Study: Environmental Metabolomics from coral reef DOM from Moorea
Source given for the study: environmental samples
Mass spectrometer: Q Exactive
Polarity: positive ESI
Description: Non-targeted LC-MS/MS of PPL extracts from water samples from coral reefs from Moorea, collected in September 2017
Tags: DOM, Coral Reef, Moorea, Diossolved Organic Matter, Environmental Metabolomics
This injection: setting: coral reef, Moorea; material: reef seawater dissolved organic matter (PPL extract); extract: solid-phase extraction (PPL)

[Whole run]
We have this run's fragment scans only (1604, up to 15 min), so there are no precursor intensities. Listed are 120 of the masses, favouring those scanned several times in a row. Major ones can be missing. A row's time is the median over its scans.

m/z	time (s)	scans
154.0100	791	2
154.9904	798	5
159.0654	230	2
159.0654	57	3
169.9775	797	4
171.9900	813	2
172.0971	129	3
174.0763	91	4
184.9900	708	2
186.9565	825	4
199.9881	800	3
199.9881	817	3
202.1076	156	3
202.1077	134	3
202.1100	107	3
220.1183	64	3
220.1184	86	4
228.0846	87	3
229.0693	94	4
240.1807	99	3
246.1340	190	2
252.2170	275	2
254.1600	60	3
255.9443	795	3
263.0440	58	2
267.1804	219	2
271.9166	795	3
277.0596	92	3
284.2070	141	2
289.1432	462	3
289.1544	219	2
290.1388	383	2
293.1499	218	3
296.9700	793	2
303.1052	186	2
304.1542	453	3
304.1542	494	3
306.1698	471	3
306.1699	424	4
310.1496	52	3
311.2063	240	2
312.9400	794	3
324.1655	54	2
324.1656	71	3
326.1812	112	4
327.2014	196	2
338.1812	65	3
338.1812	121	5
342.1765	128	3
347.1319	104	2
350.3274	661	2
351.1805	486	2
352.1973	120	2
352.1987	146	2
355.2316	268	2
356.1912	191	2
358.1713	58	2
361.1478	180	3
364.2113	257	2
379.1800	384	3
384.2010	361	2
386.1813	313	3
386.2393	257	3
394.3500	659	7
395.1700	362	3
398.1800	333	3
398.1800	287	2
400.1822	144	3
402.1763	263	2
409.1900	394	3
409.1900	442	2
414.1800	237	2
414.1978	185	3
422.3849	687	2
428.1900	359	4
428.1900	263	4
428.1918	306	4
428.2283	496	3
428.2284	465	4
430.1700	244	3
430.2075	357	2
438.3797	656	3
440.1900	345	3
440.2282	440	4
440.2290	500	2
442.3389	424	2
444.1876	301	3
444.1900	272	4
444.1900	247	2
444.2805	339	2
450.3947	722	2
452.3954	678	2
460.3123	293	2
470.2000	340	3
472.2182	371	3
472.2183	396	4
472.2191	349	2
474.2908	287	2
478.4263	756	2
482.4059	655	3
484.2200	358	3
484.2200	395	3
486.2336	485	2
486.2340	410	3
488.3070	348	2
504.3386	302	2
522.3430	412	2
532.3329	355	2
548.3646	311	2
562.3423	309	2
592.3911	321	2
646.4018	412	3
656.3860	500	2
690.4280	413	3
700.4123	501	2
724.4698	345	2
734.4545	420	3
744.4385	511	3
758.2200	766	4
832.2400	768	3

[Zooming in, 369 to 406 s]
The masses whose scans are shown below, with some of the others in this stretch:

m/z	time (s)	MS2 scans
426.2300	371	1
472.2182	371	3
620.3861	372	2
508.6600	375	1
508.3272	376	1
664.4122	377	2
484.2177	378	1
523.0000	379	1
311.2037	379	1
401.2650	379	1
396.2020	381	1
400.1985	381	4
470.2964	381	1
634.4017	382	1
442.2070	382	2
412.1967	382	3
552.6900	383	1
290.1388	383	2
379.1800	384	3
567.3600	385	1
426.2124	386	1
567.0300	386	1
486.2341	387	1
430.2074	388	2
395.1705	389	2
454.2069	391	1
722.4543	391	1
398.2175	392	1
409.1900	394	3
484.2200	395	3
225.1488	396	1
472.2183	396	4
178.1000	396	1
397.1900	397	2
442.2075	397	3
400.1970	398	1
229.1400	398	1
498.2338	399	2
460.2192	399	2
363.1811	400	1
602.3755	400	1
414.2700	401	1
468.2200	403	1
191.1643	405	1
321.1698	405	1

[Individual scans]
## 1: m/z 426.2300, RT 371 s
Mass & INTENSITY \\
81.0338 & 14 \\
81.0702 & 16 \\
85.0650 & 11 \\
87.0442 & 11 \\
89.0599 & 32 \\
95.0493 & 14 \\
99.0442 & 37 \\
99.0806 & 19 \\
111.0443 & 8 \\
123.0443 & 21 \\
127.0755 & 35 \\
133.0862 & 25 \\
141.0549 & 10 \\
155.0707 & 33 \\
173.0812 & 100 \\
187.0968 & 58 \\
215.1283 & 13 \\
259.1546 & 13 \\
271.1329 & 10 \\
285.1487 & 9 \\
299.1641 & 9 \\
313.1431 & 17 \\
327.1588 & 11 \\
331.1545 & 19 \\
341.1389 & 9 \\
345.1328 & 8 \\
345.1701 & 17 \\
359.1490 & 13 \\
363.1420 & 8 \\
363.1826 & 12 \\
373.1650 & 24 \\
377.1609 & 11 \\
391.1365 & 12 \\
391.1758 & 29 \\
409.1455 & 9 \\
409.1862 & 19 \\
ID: Low-mass fragments fit 173.0812 C8H13O4+, 155.0707 C8H11O3+, 141.0549 C7H9O3+, 133.0862 C6H13O3+, 127.0755 C7H11O2+, 123.0443 C7H7O2+, 111.0443 C6H7O2+, 99.0806 C6H11O+, 99.0442 C5H7O2+, 95.0493 C6H7O+, 89.0599 C4H9O2+, 87.0442 C4H7O2+, 85.0650 C5H9O+, 81.0702 C6H9+, 81.0338 C5H5O+.

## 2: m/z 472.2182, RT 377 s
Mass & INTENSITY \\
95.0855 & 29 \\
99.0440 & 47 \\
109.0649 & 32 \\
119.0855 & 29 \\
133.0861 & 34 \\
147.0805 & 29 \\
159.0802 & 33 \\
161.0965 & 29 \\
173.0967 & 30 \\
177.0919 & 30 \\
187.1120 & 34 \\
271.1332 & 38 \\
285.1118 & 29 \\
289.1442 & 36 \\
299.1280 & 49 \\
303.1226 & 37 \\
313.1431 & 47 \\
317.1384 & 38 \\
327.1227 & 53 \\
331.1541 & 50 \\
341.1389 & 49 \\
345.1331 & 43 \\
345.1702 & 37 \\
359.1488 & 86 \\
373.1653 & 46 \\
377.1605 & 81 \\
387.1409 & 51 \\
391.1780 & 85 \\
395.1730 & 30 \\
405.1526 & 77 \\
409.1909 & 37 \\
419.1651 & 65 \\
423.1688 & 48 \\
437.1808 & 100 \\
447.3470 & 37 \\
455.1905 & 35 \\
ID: Likely formula C22H30O10 ([M+NH4]+, ion C22H34NO10+). Estimated probability 0.95.
Peak assignments: 95.0855 C7H11+; 99.0440 C5H7O2+; 109.0649 C7H9O+; 119.0855 C9H11+; 133.0861 C6H13O3+; 147.0805 C10H11O+; 159.0802 C11H11O+; 161.0965 C11H13O+; 173.0967 C12H13O+; 177.0919 C11H13O2+; 187.1120 C13H15O+; 289.1442 C17H21O4+ (loss of C5H13NO6); 313.1431 C19H21O4+; 327.1227 C19H19O5+; 331.1541 C19H23O5+; 341.1389 C20H21O5+; 345.1331 C19H21O6+; 345.1702 C20H25O5+; 359.1488 C20H23O6+; 373.1653 C21H25O6+; 377.1605 C20H25O7+; 437.1808 C22H29O9+ (loss of H2O + NH3); 455.1905 C22H31O10+ (loss of NH3)

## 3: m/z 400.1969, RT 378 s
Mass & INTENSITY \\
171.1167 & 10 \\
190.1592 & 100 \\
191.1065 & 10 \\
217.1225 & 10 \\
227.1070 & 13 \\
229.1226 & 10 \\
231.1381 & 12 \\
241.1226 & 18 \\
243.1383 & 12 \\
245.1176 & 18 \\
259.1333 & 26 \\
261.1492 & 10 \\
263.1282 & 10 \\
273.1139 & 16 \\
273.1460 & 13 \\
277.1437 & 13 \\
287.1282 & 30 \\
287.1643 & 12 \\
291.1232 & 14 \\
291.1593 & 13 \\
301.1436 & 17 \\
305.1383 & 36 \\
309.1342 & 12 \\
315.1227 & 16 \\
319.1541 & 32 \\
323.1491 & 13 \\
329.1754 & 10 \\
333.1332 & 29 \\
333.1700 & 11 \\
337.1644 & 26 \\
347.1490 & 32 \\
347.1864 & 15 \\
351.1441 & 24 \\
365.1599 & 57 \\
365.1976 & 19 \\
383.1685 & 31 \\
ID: Composition C19H30NO8+; not identified further. Estimated probability 1.00.
Peak assignments: 171.1167 C13H15+; 190.1592 C13H20N+; 191.1065 C12H15O2+; 217.1225 C14H17O2+ (loss of C5H13NO6); 231.1381 C15H19O2+ (loss of C4H11NO6); 241.1226 C16H17O2+; 243.1383 C16H19O2+; 259.1333 C16H19O3+; 261.1492 C16H21O3+ (loss of C3H9NO5); 263.1282 C15H19O4+ (loss of C4H11NO4); 277.1437 C16H21O4+ (loss of C3H9NO4); 287.1282 C17H19O4+; 287.1643 C18H23O3+; 291.1232 C16H19O5+; 291.1593 C17H23O4+ (loss of C2H7NO4); 301.1436 C18H21O4+; 305.1383 C17H21O5+; 309.1342 C16H21O6+ (loss of C3H9NO2); 315.1227 C18H19O5+; 319.1541 C18H23O5+; 323.1491 C17H23O6+ (loss of C2H7NO2); 333.1332 C18H21O6+; 337.1644 C18H25O6+ (loss of CH5NO2); 347.1490 C19H23O6+ (loss of 2 H2O + NH3); 351.1441 C18H23O7+; 365.1599 C19H25O7+ (loss of H2O + NH3)

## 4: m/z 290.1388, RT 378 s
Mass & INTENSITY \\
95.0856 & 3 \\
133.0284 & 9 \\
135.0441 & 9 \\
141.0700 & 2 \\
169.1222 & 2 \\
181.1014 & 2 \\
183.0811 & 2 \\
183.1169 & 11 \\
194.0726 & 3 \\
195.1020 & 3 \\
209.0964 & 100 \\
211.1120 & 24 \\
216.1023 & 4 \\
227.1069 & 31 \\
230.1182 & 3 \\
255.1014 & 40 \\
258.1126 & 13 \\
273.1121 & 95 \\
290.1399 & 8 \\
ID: Likely formula C16H16O4 ([M+NH4]+, ion C16H20NO4+). Estimated probability 0.89.
Peak assignments: 133.0284 C8H5O2+ (loss of C8H15NO2); 135.0441 C8H7O2+ (loss of C8H13NO2); 183.1169 C14H15+ (loss of C2H5NO4); 209.0964 C15H13O+; 211.1120 C15H15O+ (loss of CH5NO3); 227.1069 C15H15O2+ (loss of CH5NO2); 255.1014 C16H15O3+ (loss of H2O + NH3); 258.1126 C15H16NO3+ (loss of CH4O); 273.1121 C16H17O4+ (loss of NH3); 290.1399 precursor

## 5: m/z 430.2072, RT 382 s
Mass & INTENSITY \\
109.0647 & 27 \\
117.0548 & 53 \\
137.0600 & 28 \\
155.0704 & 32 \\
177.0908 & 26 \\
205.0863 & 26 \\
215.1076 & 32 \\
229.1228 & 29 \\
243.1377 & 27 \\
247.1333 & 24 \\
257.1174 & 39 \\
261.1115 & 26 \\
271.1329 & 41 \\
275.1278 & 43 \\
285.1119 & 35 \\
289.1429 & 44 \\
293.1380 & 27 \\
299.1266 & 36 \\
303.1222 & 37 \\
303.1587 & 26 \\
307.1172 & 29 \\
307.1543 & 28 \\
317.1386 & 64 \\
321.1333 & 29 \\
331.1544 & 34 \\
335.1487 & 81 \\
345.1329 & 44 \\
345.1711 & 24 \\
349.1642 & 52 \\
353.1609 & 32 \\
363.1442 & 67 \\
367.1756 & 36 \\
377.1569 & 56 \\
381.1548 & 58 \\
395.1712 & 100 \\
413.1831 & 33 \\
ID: Composition C20H32NO9+; not identified further. Estimated probability 1.00.
Peak assignments: 109.0647 C7H9O+; 117.0548 C5H9O3+; 137.0600 C8H9O2+; 155.0704 C8H11O3+; 177.0908 C11H13O2+; 205.0863 C12H13O3+; 215.1076 C14H15O2+; 229.1228 C15H17O2+; 247.1333 C15H19O3+ (loss of C5H13NO6); 271.1329 C17H19O3+; 285.1119 C17H17O4+; 289.1429 C17H21O4+; 293.1380 C16H21O5+ (loss of C4H11NO4); 303.1222 C17H19O5+; 303.1587 C18H23O4+; 307.1543 C17H23O5+ (loss of C3H9NO4); 317.1386 C18H21O5+; 321.1333 C17H21O6+; 331.1544 C19H23O5+; 335.1487 C18H23O6+; 345.1329 C19H21O6+; 349.1642 C19H25O6+; 353.1609 C18H25O7+ (loss of C2H7NO2); 363.1442 C19H23O7+; 367.1756 C19H27O7+ (loss of CH5NO2); 381.1548 C19H25O8+; 395.1712 C20H27O8+ (loss of H2O + NH3)

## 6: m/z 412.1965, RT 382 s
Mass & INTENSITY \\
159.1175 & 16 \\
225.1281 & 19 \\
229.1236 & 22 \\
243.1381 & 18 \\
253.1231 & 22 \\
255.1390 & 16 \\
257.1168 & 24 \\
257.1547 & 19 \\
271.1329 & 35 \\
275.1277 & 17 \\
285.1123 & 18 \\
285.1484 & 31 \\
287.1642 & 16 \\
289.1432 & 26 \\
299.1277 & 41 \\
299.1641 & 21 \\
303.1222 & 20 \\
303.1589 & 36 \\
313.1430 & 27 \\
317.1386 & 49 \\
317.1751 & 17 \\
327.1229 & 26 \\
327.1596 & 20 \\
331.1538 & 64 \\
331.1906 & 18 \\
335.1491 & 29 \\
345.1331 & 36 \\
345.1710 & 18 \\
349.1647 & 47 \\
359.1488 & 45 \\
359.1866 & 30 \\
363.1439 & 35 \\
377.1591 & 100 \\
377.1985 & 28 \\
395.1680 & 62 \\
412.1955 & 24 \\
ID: Likely formula C20H26O8 ([M+NH4]+, ion C20H30NO8+). Estimated probability 0.96.
Peak assignments: 159.1175 C12H15+; 225.1281 C16H17O+; 229.1236 C15H17O2+ (loss of C5H13NO6); 243.1381 C16H19O2+ (loss of C4H11NO6); 253.1231 C17H17O2+; 255.1390 C17H19O2+; 257.1547 C17H21O2+ (loss of C3H9NO6); 271.1329 C17H19O3+; 275.1277 C16H19O4+ (loss of C4H11NO4); 285.1123 C17H17O4+; 285.1484 C18H21O3+; 287.1642 C18H23O3+ (loss of C2H7NO5); 289.1432 C17H21O4+ (loss of C3H9NO4); 299.1277 C18H19O4+; 299.1641 C19H23O3+; 303.1222 C17H19O5+; 303.1589 C18H23O4+ (loss of C2H7NO4); 313.1430 C19H21O4+; 317.1386 C18H21O5+; 317.1751 C19H25O4+ (loss of CH5NO4); 327.1229 C19H19O5+; 331.1538 C19H23O5+; 335.1491 C18H23O6+ (loss of C2H7NO2); 345.1331 C19H21O6+; 349.1647 C19H25O6+ (loss of CH5NO2); 359.1488 C20H23O6+ (loss of 2 H2O + NH3); 363.1439 C19H23O7+; 377.1591 C20H25O7+ (loss of H2O + NH3); 412.1955 precursor

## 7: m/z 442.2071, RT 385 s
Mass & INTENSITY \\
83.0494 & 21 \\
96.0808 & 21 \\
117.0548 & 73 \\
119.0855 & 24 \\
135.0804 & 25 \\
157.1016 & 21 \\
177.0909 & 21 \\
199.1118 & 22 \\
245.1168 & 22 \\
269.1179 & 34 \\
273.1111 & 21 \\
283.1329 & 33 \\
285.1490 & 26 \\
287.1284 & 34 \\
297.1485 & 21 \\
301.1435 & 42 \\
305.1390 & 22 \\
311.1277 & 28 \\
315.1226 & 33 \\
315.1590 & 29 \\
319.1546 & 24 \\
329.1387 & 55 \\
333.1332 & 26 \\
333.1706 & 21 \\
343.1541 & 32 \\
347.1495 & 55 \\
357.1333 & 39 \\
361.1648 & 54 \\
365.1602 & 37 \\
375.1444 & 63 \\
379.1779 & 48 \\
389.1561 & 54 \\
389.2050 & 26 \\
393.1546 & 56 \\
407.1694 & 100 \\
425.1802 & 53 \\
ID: Composition C21H32NO9+; not identified further. Estimated probability 1.00.
Peak assignments: 83.0494 C5H7O+; 117.0548 C5H9O3+; 119.0855 C9H11+; 135.0804 C9H11O+; 157.1016 C12H13+; 177.0909 C11H13O2+; 199.1118 C14H15O+; 245.1168 C15H17O3+ (loss of C6H15NO6); 283.1329 C18H19O3+; 285.1490 C18H21O3+; 297.1485 C19H21O3+; 301.1435 C18H21O4+; 305.1390 C17H21O5+ (loss of C4H11NO4); 311.1277 C19H19O4+; 315.1226 C18H19O5+; 315.1590 C19H23O4+; 319.1546 C18H23O5+ (loss of C3H9NO4); 329.1387 C19H21O5+; 333.1332 C18H21O6+; 333.1706 C19H25O5+ (loss of C2H7NO4); 343.1541 C20H23O5+; 347.1495 C19H23O6+; 357.1333 C20H21O6+; 361.1648 C20H25O6+; 365.1602 C19H25O7+ (loss of C2H7NO2); 375.1444 C20H23O7+; 389.2050 C18H31NO8+•; 393.1546 C20H25O8+; 407.1694 C21H27O8+ (loss of H2O + NH3); 425.1802 C21H29O9+ (loss of NH3)

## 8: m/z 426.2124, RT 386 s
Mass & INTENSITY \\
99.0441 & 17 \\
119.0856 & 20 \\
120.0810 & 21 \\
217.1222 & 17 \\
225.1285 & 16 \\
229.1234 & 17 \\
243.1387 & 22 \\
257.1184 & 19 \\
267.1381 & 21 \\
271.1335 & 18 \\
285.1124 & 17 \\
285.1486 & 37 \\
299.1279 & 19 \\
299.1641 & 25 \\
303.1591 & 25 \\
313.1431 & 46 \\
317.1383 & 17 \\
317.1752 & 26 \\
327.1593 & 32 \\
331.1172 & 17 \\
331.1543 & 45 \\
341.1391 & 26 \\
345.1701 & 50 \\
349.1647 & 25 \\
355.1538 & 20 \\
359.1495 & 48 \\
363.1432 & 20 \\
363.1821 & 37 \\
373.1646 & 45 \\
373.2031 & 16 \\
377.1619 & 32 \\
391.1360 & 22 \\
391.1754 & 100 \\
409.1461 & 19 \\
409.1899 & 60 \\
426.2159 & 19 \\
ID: Composition C21H32NO8+; not identified further. Estimated probability 1.00.
Peak assignments: 99.0441 C5H7O2+; 119.0856 C9H11+; 217.1222 C14H17O2+; 225.1285 C16H17O+; 229.1234 C15H17O2+ (loss of C6H15NO6); 243.1387 C16H19O2+ (loss of C5H13NO6); 267.1381 C18H19O2+; 285.1486 C18H21O3+; 299.1279 C18H19O4+; 299.1641 C19H23O3+; 303.1591 C18H23O4+ (loss of C3H9NO4); 313.1431 C19H21O4+; 317.1383 C18H21O5+; 317.1752 C19H25O4+ (loss of C2H7NO4); 327.1593 C20H23O4+; 331.1172 C18H19O6+; 331.1543 C19H23O5+; 341.1391 C20H21O5+; 345.1701 C20H25O5+; 349.1647 C19H25O6+ (loss of C2H7NO2); 355.1538 C21H23O5+; 359.1495 C20H23O6+; 373.1646 C21H25O6+ (loss of 2 H2O + NH3); 391.1754 C21H27O7+ (loss of H2O + NH3); 426.2159 precursor

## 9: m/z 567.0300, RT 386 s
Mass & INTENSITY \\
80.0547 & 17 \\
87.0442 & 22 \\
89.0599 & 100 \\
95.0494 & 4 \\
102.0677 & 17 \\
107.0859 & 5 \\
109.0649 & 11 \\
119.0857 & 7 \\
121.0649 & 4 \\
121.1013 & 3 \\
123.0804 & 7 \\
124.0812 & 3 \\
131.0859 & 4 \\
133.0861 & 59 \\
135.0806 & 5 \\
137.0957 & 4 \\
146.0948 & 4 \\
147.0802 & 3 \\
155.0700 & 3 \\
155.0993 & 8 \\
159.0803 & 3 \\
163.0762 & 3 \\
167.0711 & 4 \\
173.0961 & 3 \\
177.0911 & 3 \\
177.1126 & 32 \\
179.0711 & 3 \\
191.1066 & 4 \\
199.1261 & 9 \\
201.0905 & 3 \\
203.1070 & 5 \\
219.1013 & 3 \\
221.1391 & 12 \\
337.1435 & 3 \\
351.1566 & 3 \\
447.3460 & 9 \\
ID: Low-mass fragments fit 133.0861 C6H13O3+, 123.0804 C8H11O+, 119.0857 C9H11+, 109.0649 C7H9O+, 89.0599 C4H9O2+, 87.0442 C4H7O2+.

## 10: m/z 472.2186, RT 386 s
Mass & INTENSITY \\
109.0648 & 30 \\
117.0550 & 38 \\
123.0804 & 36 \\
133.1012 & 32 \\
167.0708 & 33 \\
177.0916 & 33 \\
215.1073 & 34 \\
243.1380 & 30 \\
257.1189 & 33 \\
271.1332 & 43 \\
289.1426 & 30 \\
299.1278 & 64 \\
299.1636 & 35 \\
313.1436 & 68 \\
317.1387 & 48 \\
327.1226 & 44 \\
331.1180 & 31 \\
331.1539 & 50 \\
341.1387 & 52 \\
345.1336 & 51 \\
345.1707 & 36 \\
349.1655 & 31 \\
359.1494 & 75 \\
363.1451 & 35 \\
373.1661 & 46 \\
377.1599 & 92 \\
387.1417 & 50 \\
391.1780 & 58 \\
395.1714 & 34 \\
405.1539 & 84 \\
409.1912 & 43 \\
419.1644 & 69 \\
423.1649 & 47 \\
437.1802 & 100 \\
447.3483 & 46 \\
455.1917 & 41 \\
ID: Likely formula C22H30O10 ([M+NH4]+, ion C22H34NO10+). Estimated probability 0.95.
Peak assignments: 109.0648 C7H9O+; 117.0550 C5H9O3+; 123.0804 C8H11O+; 133.1012 C10H13+; 167.0708 C9H11O3+; 177.0916 C11H13O2+; 215.1073 C14H15O2+; 243.1380 C16H19O2+; 299.1636 C19H23O3+; 313.1436 C19H21O4+; 327.1226 C19H19O5+; 331.1539 C19H23O5+; 341.1387 C20H21O5+; 345.1336 C19H21O6+; 345.1707 C20H25O5+; 349.1655 C19H25O6+ (loss of C3H9NO4); 359.1494 C20H23O6+; 363.1451 C19H23O7+; 373.1661 C21H25O6+; 377.1599 C20H25O7+; 395.1714 C20H27O8+ (loss of C2H7NO2); 405.1539 C21H25O8+; 423.1649 C21H27O9+; 437.1802 C22H29O9+ (loss of H2O + NH3); 455.1917 C22H31O10+ (loss of NH3)

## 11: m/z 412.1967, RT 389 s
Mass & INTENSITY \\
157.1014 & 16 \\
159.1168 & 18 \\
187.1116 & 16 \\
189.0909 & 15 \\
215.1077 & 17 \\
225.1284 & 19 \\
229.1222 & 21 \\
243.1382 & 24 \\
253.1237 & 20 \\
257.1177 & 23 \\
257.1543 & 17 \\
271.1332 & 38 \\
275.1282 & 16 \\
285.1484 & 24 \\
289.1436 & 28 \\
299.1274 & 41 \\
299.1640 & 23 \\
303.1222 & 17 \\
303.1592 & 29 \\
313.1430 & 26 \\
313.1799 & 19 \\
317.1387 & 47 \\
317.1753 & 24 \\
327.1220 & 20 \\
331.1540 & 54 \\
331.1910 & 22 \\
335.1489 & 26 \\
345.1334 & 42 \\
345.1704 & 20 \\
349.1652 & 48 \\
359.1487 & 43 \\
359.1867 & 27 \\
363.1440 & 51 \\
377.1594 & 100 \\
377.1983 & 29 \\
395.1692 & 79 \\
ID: Likely formula C20H26O8 ([M+NH4]+, ion C20H30NO8+). Estimated probability 0.97.
Peak assignments: 157.1014 C12H13+; 159.1168 C12H15+; 187.1116 C13H15O+; 189.0909 C12H13O2+; 215.1077 C14H15O2+ (loss of C6H15NO6); 225.1284 C16H17O+; 229.1222 C15H17O2+ (loss of C5H13NO6); 243.1382 C16H19O2+ (loss of C4H11NO6); 257.1543 C17H21O2+ (loss of C3H9NO6); 271.1332 C17H19O3+; 275.1282 C16H19O4+ (loss of C4H11NO4); 285.1484 C18H21O3+; 289.1436 C17H21O4+ (loss of C3H9NO4); 299.1274 C18H19O4+; 299.1640 C19H23O3+; 303.1222 C17H19O5+; 303.1592 C18H23O4+ (loss of C2H7NO4); 313.1430 C19H21O4+; 317.1387 C18H21O5+; 317.1753 C19H25O4+ (loss of CH5NO4); 331.1540 C19H23O5+; 335.1489 C18H23O6+ (loss of C2H7NO2); 345.1334 C19H21O6+; 349.1652 C19H25O6+ (loss of CH5NO2); 359.1487 C20H23O6+ (loss of 2 H2O + NH3); 363.1440 C19H23O7+; 377.1594 C20H25O7+ (loss of H2O + NH3)

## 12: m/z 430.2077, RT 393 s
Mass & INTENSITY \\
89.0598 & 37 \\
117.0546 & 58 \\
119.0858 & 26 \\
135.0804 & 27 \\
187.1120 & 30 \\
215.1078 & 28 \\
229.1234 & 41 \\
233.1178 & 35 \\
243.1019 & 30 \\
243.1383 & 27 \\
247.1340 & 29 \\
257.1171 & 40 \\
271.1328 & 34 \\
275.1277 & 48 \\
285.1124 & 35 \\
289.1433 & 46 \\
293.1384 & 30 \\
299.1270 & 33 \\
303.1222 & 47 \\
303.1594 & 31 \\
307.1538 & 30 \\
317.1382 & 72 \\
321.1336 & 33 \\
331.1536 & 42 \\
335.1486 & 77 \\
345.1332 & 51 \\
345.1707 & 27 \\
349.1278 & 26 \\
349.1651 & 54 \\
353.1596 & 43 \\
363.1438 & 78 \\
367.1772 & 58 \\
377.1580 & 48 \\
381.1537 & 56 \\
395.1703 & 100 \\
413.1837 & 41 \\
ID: Likely formula C20H28O9 ([M+NH4]+, ion C20H32NO9+). Estimated probability 0.95.
Peak assignments: 89.0598 C4H9O2+; 117.0546 C5H9O3+; 119.0858 C9H11+; 135.0804 C9H11O+; 187.1120 C13H15O+; 215.1078 C14H15O2+; 229.1234 C15H17O2+; 233.1178 C14H17O3+ (loss of C6H15NO6); 247.1340 C15H19O3+ (loss of C5H13NO6); 271.1328 C17H19O3+; 285.1124 C17H17O4+; 289.1433 C17H21O4+; 293.1384 C16H21O5+ (loss of C4H11NO4); 303.1222 C17H19O5+; 303.1594 C18H23O4+; 307.1538 C17H23O5+ (loss of C3H9NO4); 317.1382 C18H21O5+; 321.1336 C17H21O6+; 331.1536 C19H23O5+; 335.1486 C18H23O6+; 345.1332 C19H21O6+; 349.1278 C18H21O7+; 349.1651 C19H25O6+; 353.1596 C18H25O7+ (loss of C2H7NO2); 363.1438 C19H23O7+; 395.1703 C20H27O8+ (loss of H2O + NH3)

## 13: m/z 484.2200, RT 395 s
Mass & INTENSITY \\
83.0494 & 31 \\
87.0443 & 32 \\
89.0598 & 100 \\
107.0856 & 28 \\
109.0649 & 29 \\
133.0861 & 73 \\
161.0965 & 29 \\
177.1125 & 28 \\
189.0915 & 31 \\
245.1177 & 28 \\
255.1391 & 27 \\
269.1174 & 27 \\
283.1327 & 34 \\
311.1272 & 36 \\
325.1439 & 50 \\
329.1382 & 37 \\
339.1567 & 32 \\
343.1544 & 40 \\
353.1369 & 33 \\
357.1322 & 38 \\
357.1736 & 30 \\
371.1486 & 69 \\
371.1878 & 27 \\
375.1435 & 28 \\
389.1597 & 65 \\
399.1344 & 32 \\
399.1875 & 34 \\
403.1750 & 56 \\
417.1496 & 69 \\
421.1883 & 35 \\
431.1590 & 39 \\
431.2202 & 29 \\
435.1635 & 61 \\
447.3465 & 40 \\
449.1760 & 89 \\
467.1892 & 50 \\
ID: Likely formula C23H30O10 ([M+NH4]+, ion C23H34NO10+). Estimated probability 0.96.
Peak assignments: 83.0494 C5H7O+; 87.0443 C4H7O2+; 89.0598 C4H9O2+; 107.0856 C8H11+; 109.0649 C7H9O+; 133.0861 C6H13O3+; 161.0965 C11H13O+; 177.1125 C8H17O4+; 189.0915 C12H13O2+; 245.1177 C15H17O3+; 255.1391 C17H19O2+; 325.1439 C20H21O4+; 343.1544 C20H23O5+; 371.1486 C21H23O6+; 375.1435 C20H23O7+; 389.1597 C21H25O7+; 403.1750 C22H27O7+

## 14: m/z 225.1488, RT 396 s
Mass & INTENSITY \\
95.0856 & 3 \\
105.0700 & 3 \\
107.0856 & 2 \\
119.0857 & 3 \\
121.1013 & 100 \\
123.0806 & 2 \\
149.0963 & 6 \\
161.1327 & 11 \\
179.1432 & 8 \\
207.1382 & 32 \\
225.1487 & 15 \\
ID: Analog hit: 2-Methyl-3-methoxy-4-phenylbutyric acid | COC(Cc1ccccc1)C(C)C(=O)O | [M+H]+ | delta +16.0313 | +CH4. 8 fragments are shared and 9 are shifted. Ion C13H21O3+, neutral C13H20O3. The link is tentative.
Peak assignments: 95.0856 C7H11+ (loss of C6H10O3); 105.0700 C8H9+ (loss of C5H12O3); 107.0856 C8H11+ (loss of C5H10O3); 119.0857 C9H11+ (loss of C4H10O3); 121.1013 C9H13+ (loss of C4H8O3); 123.0806 C8H11O+ (loss of C5H10O2); 149.0963 C10H13O+ (loss of C3H8O2); 161.1327 C12H17+ (loss of CH2O2 + H2O); 179.1432 C12H19O+ (loss of CH2O2); 207.1382 C13H19O2+ (loss of H2O); 225.1487 precursor

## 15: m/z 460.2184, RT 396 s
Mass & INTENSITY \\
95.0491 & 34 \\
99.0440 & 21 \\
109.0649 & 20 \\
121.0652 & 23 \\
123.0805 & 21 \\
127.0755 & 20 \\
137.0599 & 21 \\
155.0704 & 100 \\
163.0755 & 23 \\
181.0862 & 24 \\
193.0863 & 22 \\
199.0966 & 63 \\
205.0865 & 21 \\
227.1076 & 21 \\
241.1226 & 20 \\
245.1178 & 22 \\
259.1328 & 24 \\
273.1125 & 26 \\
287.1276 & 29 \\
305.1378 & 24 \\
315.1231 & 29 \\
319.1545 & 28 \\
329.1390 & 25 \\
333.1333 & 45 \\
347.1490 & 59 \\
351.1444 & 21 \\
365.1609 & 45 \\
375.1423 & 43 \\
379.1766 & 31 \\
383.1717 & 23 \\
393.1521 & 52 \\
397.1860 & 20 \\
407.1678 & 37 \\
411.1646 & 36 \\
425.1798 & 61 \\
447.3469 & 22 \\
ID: Likely formula C21H30O10 ([M+NH4]+, ion C21H34NO10+). Estimated probability 0.93.
Peak assignments: 95.0491 C6H7O+; 99.0440 C5H7O2+; 109.0649 C7H9O+; 121.0652 C8H9O+; 123.0805 C8H11O+; 127.0755 C7H11O2+; 137.0599 C8H9O2+; 155.0704 C8H11O3+; 163.0755 C10H11O2+; 181.0862 C10H13O3+; 193.0863 C11H13O3+; 199.0966 C10H15O4+; 205.0865 C12H13O3+; 227.1076 C15H15O2+; 241.1226 C16H17O2+; 245.1178 C15H17O3+; 315.1231 C18H19O5+; 319.1545 C18H23O5+; 329.1390 C19H21O5+; 333.1333 C18H21O6+; 347.1490 C19H23O6+; 351.1444 C18H23O7+; 365.1609 C19H25O7+; 379.1766 C20H27O7+; 397.1860 C20H29O8+ (loss of CH5NO2); 411.1646 C20H27O9+

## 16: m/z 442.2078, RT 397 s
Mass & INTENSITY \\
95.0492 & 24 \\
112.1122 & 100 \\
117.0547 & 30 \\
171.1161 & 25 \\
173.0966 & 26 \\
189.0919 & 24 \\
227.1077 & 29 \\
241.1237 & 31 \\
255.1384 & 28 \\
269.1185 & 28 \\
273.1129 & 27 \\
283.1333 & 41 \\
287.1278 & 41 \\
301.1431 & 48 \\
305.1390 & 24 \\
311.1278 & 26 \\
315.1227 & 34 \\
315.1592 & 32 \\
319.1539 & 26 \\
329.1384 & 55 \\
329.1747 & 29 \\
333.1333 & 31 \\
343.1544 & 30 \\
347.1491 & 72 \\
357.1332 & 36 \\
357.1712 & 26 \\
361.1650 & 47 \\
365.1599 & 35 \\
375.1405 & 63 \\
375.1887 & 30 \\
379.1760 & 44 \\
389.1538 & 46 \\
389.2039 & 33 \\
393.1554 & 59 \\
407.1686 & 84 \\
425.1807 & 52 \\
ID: Composition C21H32NO9+; not identified further. Estimated probability 1.00.
Peak assignments: 95.0492 C6H7O+; 117.0547 C5H9O3+; 171.1161 C13H15+; 173.0966 C12H13O+; 189.0919 C12H13O2+; 227.1077 C15H15O2+; 283.1333 C18H19O3+; 301.1431 C18H21O4+; 305.1390 C17H21O5+ (loss of C4H11NO4); 311.1278 C19H19O4+; 315.1227 C18H19O5+; 315.1592 C19H23O4+; 319.1539 C18H23O5+ (loss of C3H9NO4); 329.1384 C19H21O5+; 329.1747 C20H25O4+; 333.1333 C18H21O6+; 343.1544 C20H23O5+; 347.1491 C19H23O6+; 357.1332 C20H21O6+; 361.1650 C20H25O6+; 365.1599 C19H25O7+ (loss of C2H7NO2); 375.1887 C17H29NO8+•; 379.1760 C20H27O7+ (loss of CH5NO2); 389.2039 C18H31NO8+•; 393.1554 C20H25O8+; 425.1807 C21H29O9+ (loss of NH3)

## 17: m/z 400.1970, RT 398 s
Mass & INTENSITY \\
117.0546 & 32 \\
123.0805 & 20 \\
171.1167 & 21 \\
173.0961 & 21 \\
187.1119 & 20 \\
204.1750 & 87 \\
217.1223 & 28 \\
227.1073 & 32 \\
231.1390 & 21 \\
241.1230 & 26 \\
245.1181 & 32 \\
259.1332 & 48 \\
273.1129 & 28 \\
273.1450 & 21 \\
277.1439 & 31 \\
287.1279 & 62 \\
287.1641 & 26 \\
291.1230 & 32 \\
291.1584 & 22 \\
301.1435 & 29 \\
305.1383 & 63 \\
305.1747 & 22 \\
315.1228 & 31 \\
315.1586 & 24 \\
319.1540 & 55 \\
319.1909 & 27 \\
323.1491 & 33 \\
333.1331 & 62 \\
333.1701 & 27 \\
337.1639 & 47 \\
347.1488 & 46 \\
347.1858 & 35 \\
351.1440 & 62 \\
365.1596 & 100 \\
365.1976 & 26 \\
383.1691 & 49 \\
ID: Composition C19H30NO8+; not identified further. Estimated probability 1.00.
Peak assignments: 117.0546 C5H9O3+; 123.0805 C8H11O+; 171.1167 C13H15+; 173.0961 C12H13O+; 187.1119 C13H15O+; 204.1750 C14H22N+ (loss of C5H8O8); 217.1223 C14H17O2+ (loss of C5H13NO6); 231.1390 C15H19O2+ (loss of C4H11NO6); 241.1230 C16H17O2+; 259.1332 C16H19O3+; 273.1129 C16H17O4+; 277.1439 C16H21O4+ (loss of C3H9NO4); 287.1279 C17H19O4+; 287.1641 C18H23O3+; 291.1230 C16H19O5+; 301.1435 C18H21O4+; 305.1383 C17H21O5+; 305.1747 C18H25O4+ (loss of CH5NO4); 315.1228 C18H19O5+; 319.1540 C18H23O5+; 323.1491 C17H23O6+ (loss of C2H7NO2); 333.1331 C18H21O6+; 347.1488 C19H23O6+ (loss of 2 H2O + NH3); 351.1440 C18H23O7+; 365.1596 C19H25O7+ (loss of H2O + NH3)

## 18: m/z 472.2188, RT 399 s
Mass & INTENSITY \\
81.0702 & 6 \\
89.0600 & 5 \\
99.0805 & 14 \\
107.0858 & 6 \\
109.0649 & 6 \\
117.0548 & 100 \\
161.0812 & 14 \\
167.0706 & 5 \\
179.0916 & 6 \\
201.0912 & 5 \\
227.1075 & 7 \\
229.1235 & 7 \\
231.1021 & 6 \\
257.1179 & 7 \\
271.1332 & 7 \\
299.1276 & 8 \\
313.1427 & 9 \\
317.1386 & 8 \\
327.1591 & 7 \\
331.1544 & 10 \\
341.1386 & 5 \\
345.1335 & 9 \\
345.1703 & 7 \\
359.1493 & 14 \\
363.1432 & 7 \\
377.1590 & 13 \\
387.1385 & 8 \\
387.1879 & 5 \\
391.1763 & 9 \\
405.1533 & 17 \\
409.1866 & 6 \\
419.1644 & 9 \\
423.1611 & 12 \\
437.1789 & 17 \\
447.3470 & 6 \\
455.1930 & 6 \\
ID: Likely formula C22H30O10 ([M+NH4]+, ion C22H34NO10+). Estimated probability 0.94.
Peak assignments: 81.0702 C6H9+; 89.0600 C4H9O2+; 99.0805 C6H11O+; 107.0858 C8H11+; 109.0649 C7H9O+; 117.0548 C5H9O3+; 161.0812 C7H13O4+; 167.0706 C9H11O3+; 179.0916 C7H15O5+; 201.0912 C13H13O2+; 227.1075 C15H15O2+; 229.1235 C15H17O2+; 231.1021 C14H15O3+; 257.1179 C16H17O3+; 327.1591 C20H23O4+; 331.1544 C19H23O5+; 341.1386 C20H21O5+; 345.1335 C19H21O6+; 345.1703 C20H25O5+; 359.1493 C20H23O6+; 363.1432 C19H23O7+; 377.1590 C20H25O7+; 391.1763 C21H27O7+; 409.1866 C21H29O8+ (loss of CH5NO2); 455.1930 C22H31O10+ (loss of NH3)

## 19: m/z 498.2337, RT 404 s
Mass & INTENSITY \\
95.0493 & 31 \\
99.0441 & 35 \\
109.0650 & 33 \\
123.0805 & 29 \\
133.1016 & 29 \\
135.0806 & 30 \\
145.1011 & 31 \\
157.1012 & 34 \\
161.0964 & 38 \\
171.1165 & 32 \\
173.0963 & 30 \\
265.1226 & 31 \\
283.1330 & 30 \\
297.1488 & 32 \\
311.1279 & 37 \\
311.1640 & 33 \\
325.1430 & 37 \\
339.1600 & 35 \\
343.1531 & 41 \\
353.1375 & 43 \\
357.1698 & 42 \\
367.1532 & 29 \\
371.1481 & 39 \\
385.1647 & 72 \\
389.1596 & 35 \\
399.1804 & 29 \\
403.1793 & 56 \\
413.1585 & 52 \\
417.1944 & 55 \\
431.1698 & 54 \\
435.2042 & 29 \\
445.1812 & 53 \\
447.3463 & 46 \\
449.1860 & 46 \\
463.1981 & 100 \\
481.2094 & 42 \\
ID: Likely formula C24H32O10 ([M+NH4]+, ion C24H36NO10+). Estimated probability 0.96.
Peak assignments: 95.0493 C6H7O+; 99.0441 C5H7O2+; 109.0650 C7H9O+; 123.0805 C8H11O+; 133.1016 C10H13+; 135.0806 C9H11O+; 145.1011 C11H13+; 157.1012 C12H13+; 161.0964 C11H13O+; 171.1165 C13H15+; 173.0963 C12H13O+; 265.1226 C18H17O2+; 339.1600 C21H23O4+; 357.1698 C21H25O5+; 385.1647 C22H25O6+; 389.1596 C21H25O7+; 399.1804 C23H27O6+; 431.1698 C23H27O8+; 463.1981 C24H31O9+ (loss of H2O + NH3)

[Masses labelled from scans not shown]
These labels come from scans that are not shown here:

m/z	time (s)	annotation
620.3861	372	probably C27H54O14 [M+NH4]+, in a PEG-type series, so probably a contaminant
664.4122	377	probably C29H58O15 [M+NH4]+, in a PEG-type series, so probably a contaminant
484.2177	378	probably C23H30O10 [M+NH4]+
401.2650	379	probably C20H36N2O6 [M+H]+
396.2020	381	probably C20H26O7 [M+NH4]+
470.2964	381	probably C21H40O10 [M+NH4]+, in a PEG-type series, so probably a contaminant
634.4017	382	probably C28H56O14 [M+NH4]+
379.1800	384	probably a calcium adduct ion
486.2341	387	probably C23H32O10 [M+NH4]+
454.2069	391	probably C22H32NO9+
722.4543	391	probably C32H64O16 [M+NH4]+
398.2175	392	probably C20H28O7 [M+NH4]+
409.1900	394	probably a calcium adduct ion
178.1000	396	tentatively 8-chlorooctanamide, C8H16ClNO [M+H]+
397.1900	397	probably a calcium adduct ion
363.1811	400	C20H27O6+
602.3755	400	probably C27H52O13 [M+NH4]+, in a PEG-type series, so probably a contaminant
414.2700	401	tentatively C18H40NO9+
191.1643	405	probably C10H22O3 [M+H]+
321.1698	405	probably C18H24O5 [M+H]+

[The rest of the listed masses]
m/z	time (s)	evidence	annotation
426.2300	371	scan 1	unassigned
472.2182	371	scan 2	probably C22H30O10 [M+NH4]+
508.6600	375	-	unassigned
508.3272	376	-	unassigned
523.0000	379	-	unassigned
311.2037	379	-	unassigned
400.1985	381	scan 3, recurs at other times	C19H30NO8+ (perhaps background, or a peak's tail)
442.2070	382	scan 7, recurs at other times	C21H32NO9+ (perhaps background, or a peak's tail)
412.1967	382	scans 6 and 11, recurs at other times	probably C20H26O8 [M+NH4]+ (perhaps background, or a peak's tail)
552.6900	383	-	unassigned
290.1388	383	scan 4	probably C16H16O4 [M+NH4]+
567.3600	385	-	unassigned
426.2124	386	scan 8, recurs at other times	C21H32NO8+ (perhaps background, or a peak's tail)
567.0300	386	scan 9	unassigned
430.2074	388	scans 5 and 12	probably C20H28O9 [M+NH4]+
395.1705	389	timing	probably [M+H-H2O]+ of the molecule that gives 430.2074 (C20H28O9)
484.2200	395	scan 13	probably C23H30O10 [M+NH4]+
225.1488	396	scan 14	probably C13H20O3 [M+H]+
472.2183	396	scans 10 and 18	probably C22H30O10 [M+NH4]+
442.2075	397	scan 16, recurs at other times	C21H32NO9+ (perhaps background, or a peak's tail)
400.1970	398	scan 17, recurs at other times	C19H30NO8+ (perhaps background, or a peak's tail)
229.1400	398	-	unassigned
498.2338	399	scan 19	probably C24H32O10 [M+NH4]+
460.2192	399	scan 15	probably C21H30O10 [M+NH4]+
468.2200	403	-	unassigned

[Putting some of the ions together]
- At 388 s, 2 masses probably come from one molecule, C20H28O9: 430.2074 [M+NH4]+ and 395.1705 [M+H-H2O]+.